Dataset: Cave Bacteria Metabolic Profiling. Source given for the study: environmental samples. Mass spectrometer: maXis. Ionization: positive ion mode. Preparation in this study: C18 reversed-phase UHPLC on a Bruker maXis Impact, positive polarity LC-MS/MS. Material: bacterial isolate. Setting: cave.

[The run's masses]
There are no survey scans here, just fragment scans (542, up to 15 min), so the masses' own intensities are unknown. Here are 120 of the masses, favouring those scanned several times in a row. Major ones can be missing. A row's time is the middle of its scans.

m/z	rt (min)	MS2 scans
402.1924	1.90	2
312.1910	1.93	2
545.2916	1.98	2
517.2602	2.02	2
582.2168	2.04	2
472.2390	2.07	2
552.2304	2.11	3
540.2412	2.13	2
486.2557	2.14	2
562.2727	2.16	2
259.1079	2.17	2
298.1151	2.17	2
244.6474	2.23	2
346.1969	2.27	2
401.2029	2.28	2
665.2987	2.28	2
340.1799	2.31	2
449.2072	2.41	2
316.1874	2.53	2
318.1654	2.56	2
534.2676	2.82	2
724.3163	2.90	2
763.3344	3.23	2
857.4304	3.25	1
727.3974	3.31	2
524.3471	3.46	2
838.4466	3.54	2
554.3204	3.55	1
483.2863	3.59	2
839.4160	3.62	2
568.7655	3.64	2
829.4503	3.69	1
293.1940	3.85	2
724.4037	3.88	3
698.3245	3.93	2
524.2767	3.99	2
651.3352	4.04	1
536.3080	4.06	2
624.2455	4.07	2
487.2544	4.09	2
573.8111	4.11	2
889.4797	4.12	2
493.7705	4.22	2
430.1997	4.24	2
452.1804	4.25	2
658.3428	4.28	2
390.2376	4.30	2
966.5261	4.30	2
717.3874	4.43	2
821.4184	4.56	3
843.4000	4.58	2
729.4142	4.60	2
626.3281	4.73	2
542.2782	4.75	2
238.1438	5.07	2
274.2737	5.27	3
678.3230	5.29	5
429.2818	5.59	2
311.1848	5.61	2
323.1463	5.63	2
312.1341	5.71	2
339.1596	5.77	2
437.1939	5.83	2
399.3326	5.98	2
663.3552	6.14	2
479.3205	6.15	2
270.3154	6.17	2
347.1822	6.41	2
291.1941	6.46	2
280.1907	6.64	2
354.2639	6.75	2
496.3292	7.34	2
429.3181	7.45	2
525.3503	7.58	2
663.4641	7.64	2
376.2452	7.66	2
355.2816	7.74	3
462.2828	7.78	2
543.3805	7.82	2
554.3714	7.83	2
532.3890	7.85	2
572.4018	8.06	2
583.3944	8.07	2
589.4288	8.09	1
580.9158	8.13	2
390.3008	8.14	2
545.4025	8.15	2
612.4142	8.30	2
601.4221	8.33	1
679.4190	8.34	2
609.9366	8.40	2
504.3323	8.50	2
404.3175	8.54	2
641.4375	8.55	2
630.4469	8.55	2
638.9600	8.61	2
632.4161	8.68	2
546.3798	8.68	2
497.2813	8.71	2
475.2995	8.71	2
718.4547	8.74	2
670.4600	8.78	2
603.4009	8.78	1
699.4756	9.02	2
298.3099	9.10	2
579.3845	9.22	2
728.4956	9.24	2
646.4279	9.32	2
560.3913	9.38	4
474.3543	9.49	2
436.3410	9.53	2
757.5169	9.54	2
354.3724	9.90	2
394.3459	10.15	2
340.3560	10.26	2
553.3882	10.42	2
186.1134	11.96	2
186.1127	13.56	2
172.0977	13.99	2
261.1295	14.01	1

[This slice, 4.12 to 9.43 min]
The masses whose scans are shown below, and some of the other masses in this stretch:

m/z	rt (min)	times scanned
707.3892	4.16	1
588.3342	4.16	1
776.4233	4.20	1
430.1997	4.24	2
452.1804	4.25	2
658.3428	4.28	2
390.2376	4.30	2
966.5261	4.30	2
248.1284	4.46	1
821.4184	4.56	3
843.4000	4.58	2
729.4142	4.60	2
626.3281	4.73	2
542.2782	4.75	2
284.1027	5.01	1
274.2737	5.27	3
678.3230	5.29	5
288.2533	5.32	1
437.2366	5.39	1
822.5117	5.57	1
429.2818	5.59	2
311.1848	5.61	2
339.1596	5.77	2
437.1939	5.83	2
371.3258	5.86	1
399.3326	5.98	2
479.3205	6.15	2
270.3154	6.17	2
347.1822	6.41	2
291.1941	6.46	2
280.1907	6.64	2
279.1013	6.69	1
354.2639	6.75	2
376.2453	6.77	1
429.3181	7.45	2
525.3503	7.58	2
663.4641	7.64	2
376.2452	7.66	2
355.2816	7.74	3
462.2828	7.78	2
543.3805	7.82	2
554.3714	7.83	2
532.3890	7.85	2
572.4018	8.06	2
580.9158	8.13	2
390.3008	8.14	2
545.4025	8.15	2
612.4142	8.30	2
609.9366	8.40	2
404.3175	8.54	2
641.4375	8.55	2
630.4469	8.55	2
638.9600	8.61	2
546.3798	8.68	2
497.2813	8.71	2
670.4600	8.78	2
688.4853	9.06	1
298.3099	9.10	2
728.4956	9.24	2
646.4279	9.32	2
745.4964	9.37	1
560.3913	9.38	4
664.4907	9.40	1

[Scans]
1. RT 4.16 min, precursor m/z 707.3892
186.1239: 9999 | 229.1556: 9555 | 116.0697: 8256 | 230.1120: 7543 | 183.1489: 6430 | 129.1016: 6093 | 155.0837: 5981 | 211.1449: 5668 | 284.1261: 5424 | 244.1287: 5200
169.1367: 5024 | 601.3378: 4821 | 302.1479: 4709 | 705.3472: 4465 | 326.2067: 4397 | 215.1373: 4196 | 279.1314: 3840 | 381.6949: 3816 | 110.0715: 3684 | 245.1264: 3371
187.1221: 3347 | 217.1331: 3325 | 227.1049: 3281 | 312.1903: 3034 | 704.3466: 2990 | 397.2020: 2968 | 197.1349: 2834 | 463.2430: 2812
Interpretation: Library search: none. Formula: undetermined. Fragments with one fitting formula: 116.0697 C5H10NO2+.

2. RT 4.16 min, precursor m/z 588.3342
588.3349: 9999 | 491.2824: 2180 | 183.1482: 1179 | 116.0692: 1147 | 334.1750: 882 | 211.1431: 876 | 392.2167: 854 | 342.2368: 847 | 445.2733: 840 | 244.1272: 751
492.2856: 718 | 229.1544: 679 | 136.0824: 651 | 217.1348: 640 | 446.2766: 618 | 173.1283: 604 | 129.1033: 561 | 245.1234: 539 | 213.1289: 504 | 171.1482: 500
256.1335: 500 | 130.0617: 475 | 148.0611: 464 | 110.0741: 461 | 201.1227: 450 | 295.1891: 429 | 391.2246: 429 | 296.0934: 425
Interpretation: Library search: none. Formula: undetermined. Fragments with one fitting formula: 116.0692 C5H10NO2+.

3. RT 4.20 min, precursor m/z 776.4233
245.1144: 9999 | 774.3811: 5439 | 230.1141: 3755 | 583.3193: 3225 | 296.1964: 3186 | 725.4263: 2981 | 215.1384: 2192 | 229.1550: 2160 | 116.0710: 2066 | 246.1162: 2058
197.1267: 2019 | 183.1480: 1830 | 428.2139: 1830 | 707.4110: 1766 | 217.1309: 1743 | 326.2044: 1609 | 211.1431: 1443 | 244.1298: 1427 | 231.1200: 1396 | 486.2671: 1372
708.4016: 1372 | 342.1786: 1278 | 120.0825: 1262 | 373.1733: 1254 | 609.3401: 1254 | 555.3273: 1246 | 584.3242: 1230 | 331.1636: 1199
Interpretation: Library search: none. Formula: undetermined. Fragments with one fitting formula: 116.0710 C5H10NO2+.

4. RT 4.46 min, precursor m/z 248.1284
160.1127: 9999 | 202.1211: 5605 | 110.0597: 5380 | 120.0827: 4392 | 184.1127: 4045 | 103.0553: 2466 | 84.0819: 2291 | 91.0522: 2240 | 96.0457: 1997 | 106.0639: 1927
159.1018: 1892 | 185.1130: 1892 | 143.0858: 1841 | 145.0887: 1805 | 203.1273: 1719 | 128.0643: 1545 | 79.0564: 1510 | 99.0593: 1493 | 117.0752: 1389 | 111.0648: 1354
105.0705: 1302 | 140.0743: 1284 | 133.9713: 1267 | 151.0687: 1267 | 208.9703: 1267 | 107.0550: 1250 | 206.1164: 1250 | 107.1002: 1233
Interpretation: Composition C14H18NO3+; not identified further.
Peak assignments: 84.0819: C5H10N+ (loss of C9H8O3); 96.0457: C5H6NO+ (loss of C9H12O2); 103.0553: C8H7+ (loss of C6H11NO3); 105.0705: C8H9+ (loss of C6H9NO3); 106.0639: C7H8N+ (loss of C7H10O3); 110.0597: C6H8NO+ (loss of C8H10O2); 120.0827: C8H10N+ (loss of C6H8O3); 143.0858: C11H11+ (loss of C3H7NO3); 159.1018: C8H15O3+ (loss of C6H3N); 160.1127: C11H14N+ (loss of C3H4O3); 184.1127: C13H14N+ (loss of CH2O2 + H2O); 202.1211: C13H16NO+ (loss of CH2O2); 206.1164: C12H16NO2+ (loss of C2H2O)

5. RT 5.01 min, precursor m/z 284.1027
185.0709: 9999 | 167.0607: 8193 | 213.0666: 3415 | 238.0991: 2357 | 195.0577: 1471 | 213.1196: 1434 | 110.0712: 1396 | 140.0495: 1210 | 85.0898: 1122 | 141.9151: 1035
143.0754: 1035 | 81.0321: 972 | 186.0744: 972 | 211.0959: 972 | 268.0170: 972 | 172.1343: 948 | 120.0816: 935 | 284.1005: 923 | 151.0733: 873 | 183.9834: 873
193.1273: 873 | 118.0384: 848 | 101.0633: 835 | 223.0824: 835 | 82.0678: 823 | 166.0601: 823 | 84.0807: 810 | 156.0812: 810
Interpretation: C15H14N3O3+; most likely C15H13N3O3 as [M+H]+. No structure assigned.
Structure candidates for C15H13N3O3 [M+H]+, most likely first: 48% 2-(9H-pyrido[3,4-b]indole-3-carbonylamino)propanoic acid, CC(NC(=O)c1cc2c(cn1)[nH]c1ccccc12)C(=O)O; 5% methyl 2-(9H-pyrido[3,4-b]indole-3-carbonylamino)acetate, COC(=O)CNC(=O)c1cc2c(cn1)[nH]c1ccccc12; 47% other
Peak assignments: 110.0712: C5H8N3+ (loss of C10H6O3); 118.0384: C6H4N3+ (loss of C9H10O3); 120.0816: C8H10N+ (loss of C7H4N2O3); 140.0495: C10H6N+ (loss of C5H8N2O3); 156.0812: C11H10N+ (loss of C4H4N2O3); 166.0601: C7H8N3O2+ (loss of C8H6O); 167.0607: C11H7N2+ (loss of C4H7NO3); 185.0709: C11H9N2O+ (loss of C4H5NO2); 195.0577: C12H7N2O+ (loss of C3H7NO2); 213.0666: C12H9N2O2+ (loss of C3H5NO); 238.0991: C14H12N3O+ (loss of CH2O2); 284.1005: precursor

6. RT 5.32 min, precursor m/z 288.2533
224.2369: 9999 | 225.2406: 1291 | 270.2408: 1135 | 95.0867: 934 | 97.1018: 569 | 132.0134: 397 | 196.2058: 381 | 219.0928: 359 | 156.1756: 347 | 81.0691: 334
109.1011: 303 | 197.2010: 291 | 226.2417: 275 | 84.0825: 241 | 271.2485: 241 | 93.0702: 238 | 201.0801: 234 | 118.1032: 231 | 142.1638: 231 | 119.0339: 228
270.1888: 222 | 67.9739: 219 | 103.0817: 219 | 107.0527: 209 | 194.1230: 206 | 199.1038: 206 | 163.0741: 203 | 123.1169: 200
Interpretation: C16H34NO3+; most likely C16H33NO3 as [M+H]+. No structure assigned.
Structure candidates for C16H33NO3 [M+H]+, most likely first: 8% CCCCCCCCCCCCCC(O)C(N)C(=O)O (in silico); 5% NC(CCCCCCCCCCCCCCO)C(=O)O (in silico); 87% other
Peak assignments: 95.0867: C7H11+; 97.1018: C7H13+ (loss of C9H21NO3); 224.2369: C15H30N+ (loss of CH2O2 + H2O); 270.2408: C16H32NO2+ (loss of H2O)

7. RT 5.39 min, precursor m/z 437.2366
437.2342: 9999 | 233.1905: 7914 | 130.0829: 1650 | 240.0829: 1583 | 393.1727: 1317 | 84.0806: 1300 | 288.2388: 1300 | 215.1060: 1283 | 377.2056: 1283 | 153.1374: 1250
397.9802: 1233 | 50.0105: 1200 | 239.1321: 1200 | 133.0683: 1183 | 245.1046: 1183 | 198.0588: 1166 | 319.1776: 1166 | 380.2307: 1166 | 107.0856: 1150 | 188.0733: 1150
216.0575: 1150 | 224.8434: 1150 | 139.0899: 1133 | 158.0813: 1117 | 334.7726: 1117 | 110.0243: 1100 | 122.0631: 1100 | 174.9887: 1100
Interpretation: Ion C22H34FN4O2S+; neutral C22H33FN4O2S, RDBE 8; structure open.
Peak assignments: 84.0806: C5H10N+; 110.0243: C5H4NO2+; 133.0683: C6H13OS+; 153.1374: C9H17N2+; 188.0733: C8H14NO2S+; 198.0588: C9H12NO2S+; 215.1060: C14H15O2+; 377.2056: C21H30FN2OS+ (loss of CH4N2O); 393.1727: C19H26FN4O2S+ (loss of C3H8); 437.2342: precursor

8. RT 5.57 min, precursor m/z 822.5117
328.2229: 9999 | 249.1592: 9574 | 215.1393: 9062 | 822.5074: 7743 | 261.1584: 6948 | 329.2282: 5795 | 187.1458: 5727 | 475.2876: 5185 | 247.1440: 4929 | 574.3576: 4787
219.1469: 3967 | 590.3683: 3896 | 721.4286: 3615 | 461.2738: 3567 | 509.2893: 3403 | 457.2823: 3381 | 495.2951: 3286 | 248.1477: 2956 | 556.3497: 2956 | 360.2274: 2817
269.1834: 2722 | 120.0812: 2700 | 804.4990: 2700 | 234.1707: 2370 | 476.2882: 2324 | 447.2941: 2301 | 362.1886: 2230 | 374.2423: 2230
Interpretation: C44H68N7O8+; most likely C44H67N7O8 as [M+H]+. No structure assigned. This scan alone may not settle the call.
Peak assignments: 120.0812: C8H10N+; 187.1458: C9H19N2O2+; 215.1393: C10H19N2O3+; 247.1440: C14H19N2O2+; 249.1592: C14H21N2O2+; 721.4286: C39H57N6O7+ (loss of C5H11NO); 804.4990: C44H66N7O7+ (loss of H2O); 822.5074: precursor

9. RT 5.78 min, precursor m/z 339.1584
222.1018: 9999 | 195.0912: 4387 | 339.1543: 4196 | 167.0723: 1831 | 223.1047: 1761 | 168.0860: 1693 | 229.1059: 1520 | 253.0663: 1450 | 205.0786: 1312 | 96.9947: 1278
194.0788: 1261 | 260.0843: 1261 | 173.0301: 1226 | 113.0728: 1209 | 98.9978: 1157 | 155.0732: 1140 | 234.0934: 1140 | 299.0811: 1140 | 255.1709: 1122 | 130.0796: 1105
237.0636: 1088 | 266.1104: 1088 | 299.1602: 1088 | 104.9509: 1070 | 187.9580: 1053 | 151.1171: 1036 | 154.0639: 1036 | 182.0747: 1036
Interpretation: Composition C22H19N4+; not identified further. This scan alone may not settle the call. Much of the strong signal is not assigned to this ion.

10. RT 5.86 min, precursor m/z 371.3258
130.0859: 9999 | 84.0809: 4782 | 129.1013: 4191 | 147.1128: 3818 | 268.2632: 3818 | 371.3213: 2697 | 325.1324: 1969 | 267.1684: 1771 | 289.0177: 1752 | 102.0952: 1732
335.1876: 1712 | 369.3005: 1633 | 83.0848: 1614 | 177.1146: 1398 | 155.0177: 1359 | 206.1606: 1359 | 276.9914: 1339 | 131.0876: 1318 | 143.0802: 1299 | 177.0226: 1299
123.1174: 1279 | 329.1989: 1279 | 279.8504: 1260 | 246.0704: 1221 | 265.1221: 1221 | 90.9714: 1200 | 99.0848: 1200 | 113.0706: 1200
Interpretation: Composition C21H43N2O3+; not identified further.
Peak assignments: 83.0848: C6H11+; 84.0809: C5H10N+; 113.0706: C5H9N2O+; 123.1174: C9H15+; 129.1013: C6H13N2O+; 130.0859: C6H12NO2+; 143.0802: C6H11N2O2+; 147.1128: C6H15N2O2+; 268.2632: C17H34NO+ (loss of C4H9NO2)

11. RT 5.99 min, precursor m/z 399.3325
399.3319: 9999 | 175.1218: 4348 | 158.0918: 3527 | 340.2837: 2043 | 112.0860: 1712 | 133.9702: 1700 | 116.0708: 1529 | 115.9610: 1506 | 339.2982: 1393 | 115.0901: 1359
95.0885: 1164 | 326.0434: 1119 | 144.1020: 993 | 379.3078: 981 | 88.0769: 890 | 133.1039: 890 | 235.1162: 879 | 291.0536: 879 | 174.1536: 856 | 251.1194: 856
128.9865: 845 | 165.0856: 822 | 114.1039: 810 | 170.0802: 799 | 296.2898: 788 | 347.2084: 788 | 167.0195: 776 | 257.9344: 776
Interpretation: C21H43N4O3+; most likely C21H42N4O3 as [M+H]+. No structure assigned.

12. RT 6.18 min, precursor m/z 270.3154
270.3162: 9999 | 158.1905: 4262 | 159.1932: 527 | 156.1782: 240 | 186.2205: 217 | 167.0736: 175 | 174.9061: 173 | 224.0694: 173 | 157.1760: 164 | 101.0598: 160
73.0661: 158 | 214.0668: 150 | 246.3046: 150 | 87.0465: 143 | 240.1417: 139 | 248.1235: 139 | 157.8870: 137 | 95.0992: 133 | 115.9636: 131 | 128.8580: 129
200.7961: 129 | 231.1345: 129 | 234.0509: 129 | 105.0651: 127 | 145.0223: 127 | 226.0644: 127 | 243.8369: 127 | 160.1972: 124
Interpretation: Composition C18H40N+; not identified further.
Peak assignments: 158.1905: C10H24N+ (loss of C8H16); 186.2205: C12H28N+ (loss of C6H12); 270.3162: precursor

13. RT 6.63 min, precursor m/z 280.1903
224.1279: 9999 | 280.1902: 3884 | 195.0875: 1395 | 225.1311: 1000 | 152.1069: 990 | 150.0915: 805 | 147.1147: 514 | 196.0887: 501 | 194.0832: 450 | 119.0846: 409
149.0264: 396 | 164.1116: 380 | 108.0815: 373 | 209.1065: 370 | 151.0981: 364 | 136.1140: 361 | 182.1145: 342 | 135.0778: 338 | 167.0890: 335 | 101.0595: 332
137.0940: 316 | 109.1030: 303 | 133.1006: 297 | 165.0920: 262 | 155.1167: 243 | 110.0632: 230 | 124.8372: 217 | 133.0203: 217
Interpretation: C16H26NO3+; most likely C16H25NO3 as [M+H]+. No structure assigned.
Peak assignments: 119.0846: C9H11+ (loss of C7H15NO3); 150.0915: C9H12NO+ (loss of C7H14O2); 152.1069: C9H14NO+ (loss of C7H12O2); 194.0832: C10H12NO3+ (loss of C6H14); 224.1279: C12H18NO3+ (loss of C4H8); 280.1902: precursor

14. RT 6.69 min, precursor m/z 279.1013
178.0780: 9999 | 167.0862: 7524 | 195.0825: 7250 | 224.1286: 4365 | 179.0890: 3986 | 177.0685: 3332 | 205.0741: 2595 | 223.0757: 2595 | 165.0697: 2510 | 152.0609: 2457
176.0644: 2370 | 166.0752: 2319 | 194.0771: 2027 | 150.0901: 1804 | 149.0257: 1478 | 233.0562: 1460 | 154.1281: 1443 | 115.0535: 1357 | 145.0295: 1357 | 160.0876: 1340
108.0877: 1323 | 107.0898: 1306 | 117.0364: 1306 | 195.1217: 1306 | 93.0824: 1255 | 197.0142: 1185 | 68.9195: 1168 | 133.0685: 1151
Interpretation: C18H15O3+; most likely C18H14O3 as [M+H]+. No structure assigned. Much of the strong signal is not assigned to this ion.

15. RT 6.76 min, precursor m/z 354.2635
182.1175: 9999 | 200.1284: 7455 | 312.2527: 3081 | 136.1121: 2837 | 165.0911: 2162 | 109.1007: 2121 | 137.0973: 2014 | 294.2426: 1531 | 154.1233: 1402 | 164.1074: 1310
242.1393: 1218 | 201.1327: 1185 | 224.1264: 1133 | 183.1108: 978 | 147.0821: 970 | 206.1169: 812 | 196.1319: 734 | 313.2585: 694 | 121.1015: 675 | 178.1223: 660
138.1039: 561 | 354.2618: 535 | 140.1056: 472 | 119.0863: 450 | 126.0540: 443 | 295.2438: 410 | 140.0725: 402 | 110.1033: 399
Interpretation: Composition C20H36NO4+; not identified further.
Peak assignments: 109.1007: C8H13+; 119.0863: C9H11+; 121.1015: C9H13+; 126.0540: C6H8NO2+; 136.1121: C9H14N+; 137.0973: C9H13O+; 140.0725: C7H10NO2+; 140.1056: C8H14NO+; 147.0821: C10H11O+; 154.1233: C9H16NO+; 164.1074: C10H14NO+ (loss of C10H22O3); 165.0911: C10H13O2+ (loss of C10H23NO2); 178.1223: C11H16NO+ (loss of C9H20O3); 182.1175: C10H16NO2+ (loss of C10H20O2); 196.1319: C11H18NO2+ (loss of C9H18O2); 200.1284: C10H18NO3+ (loss of C10H18O); 224.1264: C12H18NO3+ (loss of C8H18O); 242.1393: C12H20NO4+ (loss of C8H16); 294.2426: C18H32NO2+ (loss of C2H4O2); 312.2527: C18H34NO3+ (loss of C2H2O); 354.2618: precursor

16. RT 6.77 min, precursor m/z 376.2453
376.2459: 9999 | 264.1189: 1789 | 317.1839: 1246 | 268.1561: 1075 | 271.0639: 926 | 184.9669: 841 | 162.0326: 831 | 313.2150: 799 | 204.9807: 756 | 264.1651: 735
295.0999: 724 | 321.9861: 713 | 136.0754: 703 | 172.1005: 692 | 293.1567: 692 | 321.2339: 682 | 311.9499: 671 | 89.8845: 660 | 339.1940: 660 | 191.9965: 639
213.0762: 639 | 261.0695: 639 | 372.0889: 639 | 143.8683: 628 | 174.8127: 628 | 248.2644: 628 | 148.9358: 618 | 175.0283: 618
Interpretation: Composition C20H35NNaO4+; not identified further. This ion alone may not settle the call.

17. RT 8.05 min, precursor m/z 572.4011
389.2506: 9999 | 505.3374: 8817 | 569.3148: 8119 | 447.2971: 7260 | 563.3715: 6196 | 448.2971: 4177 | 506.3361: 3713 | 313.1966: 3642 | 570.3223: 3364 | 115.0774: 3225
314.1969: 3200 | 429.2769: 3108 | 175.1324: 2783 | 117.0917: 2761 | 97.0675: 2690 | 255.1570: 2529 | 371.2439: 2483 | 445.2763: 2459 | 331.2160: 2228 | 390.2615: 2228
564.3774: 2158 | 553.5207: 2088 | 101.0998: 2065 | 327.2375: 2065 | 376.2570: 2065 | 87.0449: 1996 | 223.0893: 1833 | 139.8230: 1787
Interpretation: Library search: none. Formula: undetermined. Fragments with one fitting formula: 87.0449 C4H7O2+.

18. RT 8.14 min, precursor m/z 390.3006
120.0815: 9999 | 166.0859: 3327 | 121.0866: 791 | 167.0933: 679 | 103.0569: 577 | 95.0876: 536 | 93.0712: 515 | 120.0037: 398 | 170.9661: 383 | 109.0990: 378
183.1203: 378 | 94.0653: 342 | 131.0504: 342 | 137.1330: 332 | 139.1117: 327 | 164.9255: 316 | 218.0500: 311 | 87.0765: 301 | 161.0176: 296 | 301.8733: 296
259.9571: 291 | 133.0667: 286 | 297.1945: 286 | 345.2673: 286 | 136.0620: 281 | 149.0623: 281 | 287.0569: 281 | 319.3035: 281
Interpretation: Level 3: C24H39NO3 | [M+H]+ | Phe-C15:0 or isomer | CCCCCCCCCCCCCCC(=O)NC(Cc1ccccc1)C(=O)O Branching and double-bond position are not determined by this spectrum.
Peak assignments: 120.0815: C8H10N+; 131.0504: C9H7O+; 166.0859: C9H12NO2+

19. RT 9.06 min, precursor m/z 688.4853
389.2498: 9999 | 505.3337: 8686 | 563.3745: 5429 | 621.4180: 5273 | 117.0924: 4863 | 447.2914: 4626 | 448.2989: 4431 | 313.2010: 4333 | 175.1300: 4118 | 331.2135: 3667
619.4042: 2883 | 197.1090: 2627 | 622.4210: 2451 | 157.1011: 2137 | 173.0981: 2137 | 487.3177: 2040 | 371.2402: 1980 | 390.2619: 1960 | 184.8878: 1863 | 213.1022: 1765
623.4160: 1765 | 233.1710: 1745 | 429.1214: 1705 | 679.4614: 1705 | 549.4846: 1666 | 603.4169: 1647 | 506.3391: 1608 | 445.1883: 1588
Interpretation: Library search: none. Formula: undetermined.

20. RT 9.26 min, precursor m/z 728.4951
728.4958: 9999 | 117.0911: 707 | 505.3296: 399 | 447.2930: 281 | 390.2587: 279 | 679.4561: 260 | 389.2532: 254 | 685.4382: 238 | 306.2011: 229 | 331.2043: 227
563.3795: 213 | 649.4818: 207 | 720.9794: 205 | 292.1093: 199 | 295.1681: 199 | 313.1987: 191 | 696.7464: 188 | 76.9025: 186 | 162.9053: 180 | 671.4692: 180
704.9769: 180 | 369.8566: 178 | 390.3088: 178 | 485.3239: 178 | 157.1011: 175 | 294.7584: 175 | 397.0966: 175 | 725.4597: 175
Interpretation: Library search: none. Formula candidates: C39H70NO11+, score 0.12.

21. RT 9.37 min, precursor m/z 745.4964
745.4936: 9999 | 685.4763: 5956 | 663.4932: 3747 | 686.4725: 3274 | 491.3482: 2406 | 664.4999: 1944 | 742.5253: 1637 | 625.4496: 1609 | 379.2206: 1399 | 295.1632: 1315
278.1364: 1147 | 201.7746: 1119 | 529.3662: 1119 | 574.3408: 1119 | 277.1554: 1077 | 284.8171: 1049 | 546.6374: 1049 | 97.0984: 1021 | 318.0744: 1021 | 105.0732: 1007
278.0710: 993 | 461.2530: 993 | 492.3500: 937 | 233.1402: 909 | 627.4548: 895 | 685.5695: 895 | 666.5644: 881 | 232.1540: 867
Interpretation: Ion formula probably C38H75NaO10P+.
Peak assignments: 233.1402: C11H21O5+; 461.2530: C19H42O10P+; 685.4763: C36H71NaO8P+ (loss of C2H4O2); 745.4936: precursor

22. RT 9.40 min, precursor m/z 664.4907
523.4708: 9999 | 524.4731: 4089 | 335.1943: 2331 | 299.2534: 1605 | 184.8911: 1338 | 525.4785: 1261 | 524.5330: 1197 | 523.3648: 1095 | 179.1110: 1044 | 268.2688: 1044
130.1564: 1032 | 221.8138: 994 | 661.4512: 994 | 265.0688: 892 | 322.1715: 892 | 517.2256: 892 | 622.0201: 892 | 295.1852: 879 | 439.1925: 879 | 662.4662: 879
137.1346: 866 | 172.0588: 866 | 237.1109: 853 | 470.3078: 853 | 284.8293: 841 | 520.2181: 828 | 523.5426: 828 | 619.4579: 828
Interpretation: [M+H]+ of PE 30:0, C35H70NO8P (rule-based lipid annotation).
Peak assignments: 172.0588: C7H10NO4+; 237.1109: C13H17O4+; 523.4708: C33H63O4+ (loss of C2H8NO4P)

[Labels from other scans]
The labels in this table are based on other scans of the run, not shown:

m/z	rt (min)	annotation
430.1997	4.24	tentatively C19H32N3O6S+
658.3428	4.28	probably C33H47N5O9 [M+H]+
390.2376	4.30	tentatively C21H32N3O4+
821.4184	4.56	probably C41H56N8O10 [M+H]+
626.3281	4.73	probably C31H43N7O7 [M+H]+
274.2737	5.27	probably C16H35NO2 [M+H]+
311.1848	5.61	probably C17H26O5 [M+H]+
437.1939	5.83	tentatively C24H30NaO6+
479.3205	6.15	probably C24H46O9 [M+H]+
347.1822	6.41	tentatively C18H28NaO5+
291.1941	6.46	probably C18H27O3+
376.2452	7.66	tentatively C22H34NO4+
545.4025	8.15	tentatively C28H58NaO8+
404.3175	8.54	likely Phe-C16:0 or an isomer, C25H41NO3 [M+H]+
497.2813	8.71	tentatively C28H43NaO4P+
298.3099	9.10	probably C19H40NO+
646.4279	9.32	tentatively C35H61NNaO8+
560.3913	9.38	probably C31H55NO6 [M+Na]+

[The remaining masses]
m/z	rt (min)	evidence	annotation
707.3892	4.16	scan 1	unassigned
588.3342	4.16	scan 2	unassigned
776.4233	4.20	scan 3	unassigned
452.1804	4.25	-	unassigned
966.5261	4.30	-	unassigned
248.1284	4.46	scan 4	C14H18NO3+
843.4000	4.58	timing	probably [M+Na]+ of the molecule that gives 821.4184 (C41H56N8O10)
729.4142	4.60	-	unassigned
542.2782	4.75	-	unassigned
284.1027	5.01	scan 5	probably C15H13N3O3 [M+H]+
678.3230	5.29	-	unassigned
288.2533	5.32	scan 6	probably C16H33NO3 [M+H]+
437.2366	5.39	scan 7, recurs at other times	C22H34FN4O2S+ (perhaps background, or a peak's tail)
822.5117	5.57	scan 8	probably C44H67N7O8 [M+H]+
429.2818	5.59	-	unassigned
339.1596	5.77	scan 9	probably C22H19N4+ (the spectrum may be mixed)
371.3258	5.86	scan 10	C21H43N2O3+
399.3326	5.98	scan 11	probably C21H42N4O3 [M+H]+
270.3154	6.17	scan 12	C18H40N+
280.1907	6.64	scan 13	probably C16H25NO3 [M+H]+
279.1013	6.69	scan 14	probably C18H14O3 [M+H]+ (the spectrum may be mixed)
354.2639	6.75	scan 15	C20H36NO4+
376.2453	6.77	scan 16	probably C20H35NNaO4+
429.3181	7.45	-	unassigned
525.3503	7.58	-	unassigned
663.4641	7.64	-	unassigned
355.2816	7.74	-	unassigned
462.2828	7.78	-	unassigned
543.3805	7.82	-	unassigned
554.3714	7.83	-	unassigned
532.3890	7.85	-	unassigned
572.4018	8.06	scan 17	unassigned
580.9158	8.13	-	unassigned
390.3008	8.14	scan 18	tentatively Phe-C15:0 or an isomer, C24H39NO3 [M+H]+
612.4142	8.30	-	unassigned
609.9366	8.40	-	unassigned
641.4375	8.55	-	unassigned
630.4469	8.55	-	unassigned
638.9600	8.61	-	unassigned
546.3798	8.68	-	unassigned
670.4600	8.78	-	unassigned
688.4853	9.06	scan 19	unassigned
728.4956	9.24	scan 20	unassigned
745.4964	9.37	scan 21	tentatively C38H75NaO10P+
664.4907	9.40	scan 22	PE 30:0, C35H70NO8P [M+H]+

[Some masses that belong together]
- At 4.56 min, 2 masses probably come from one molecule, C41H56N8O10: 821.4184 [M+H]+ and 843.4000 [M+Na]+.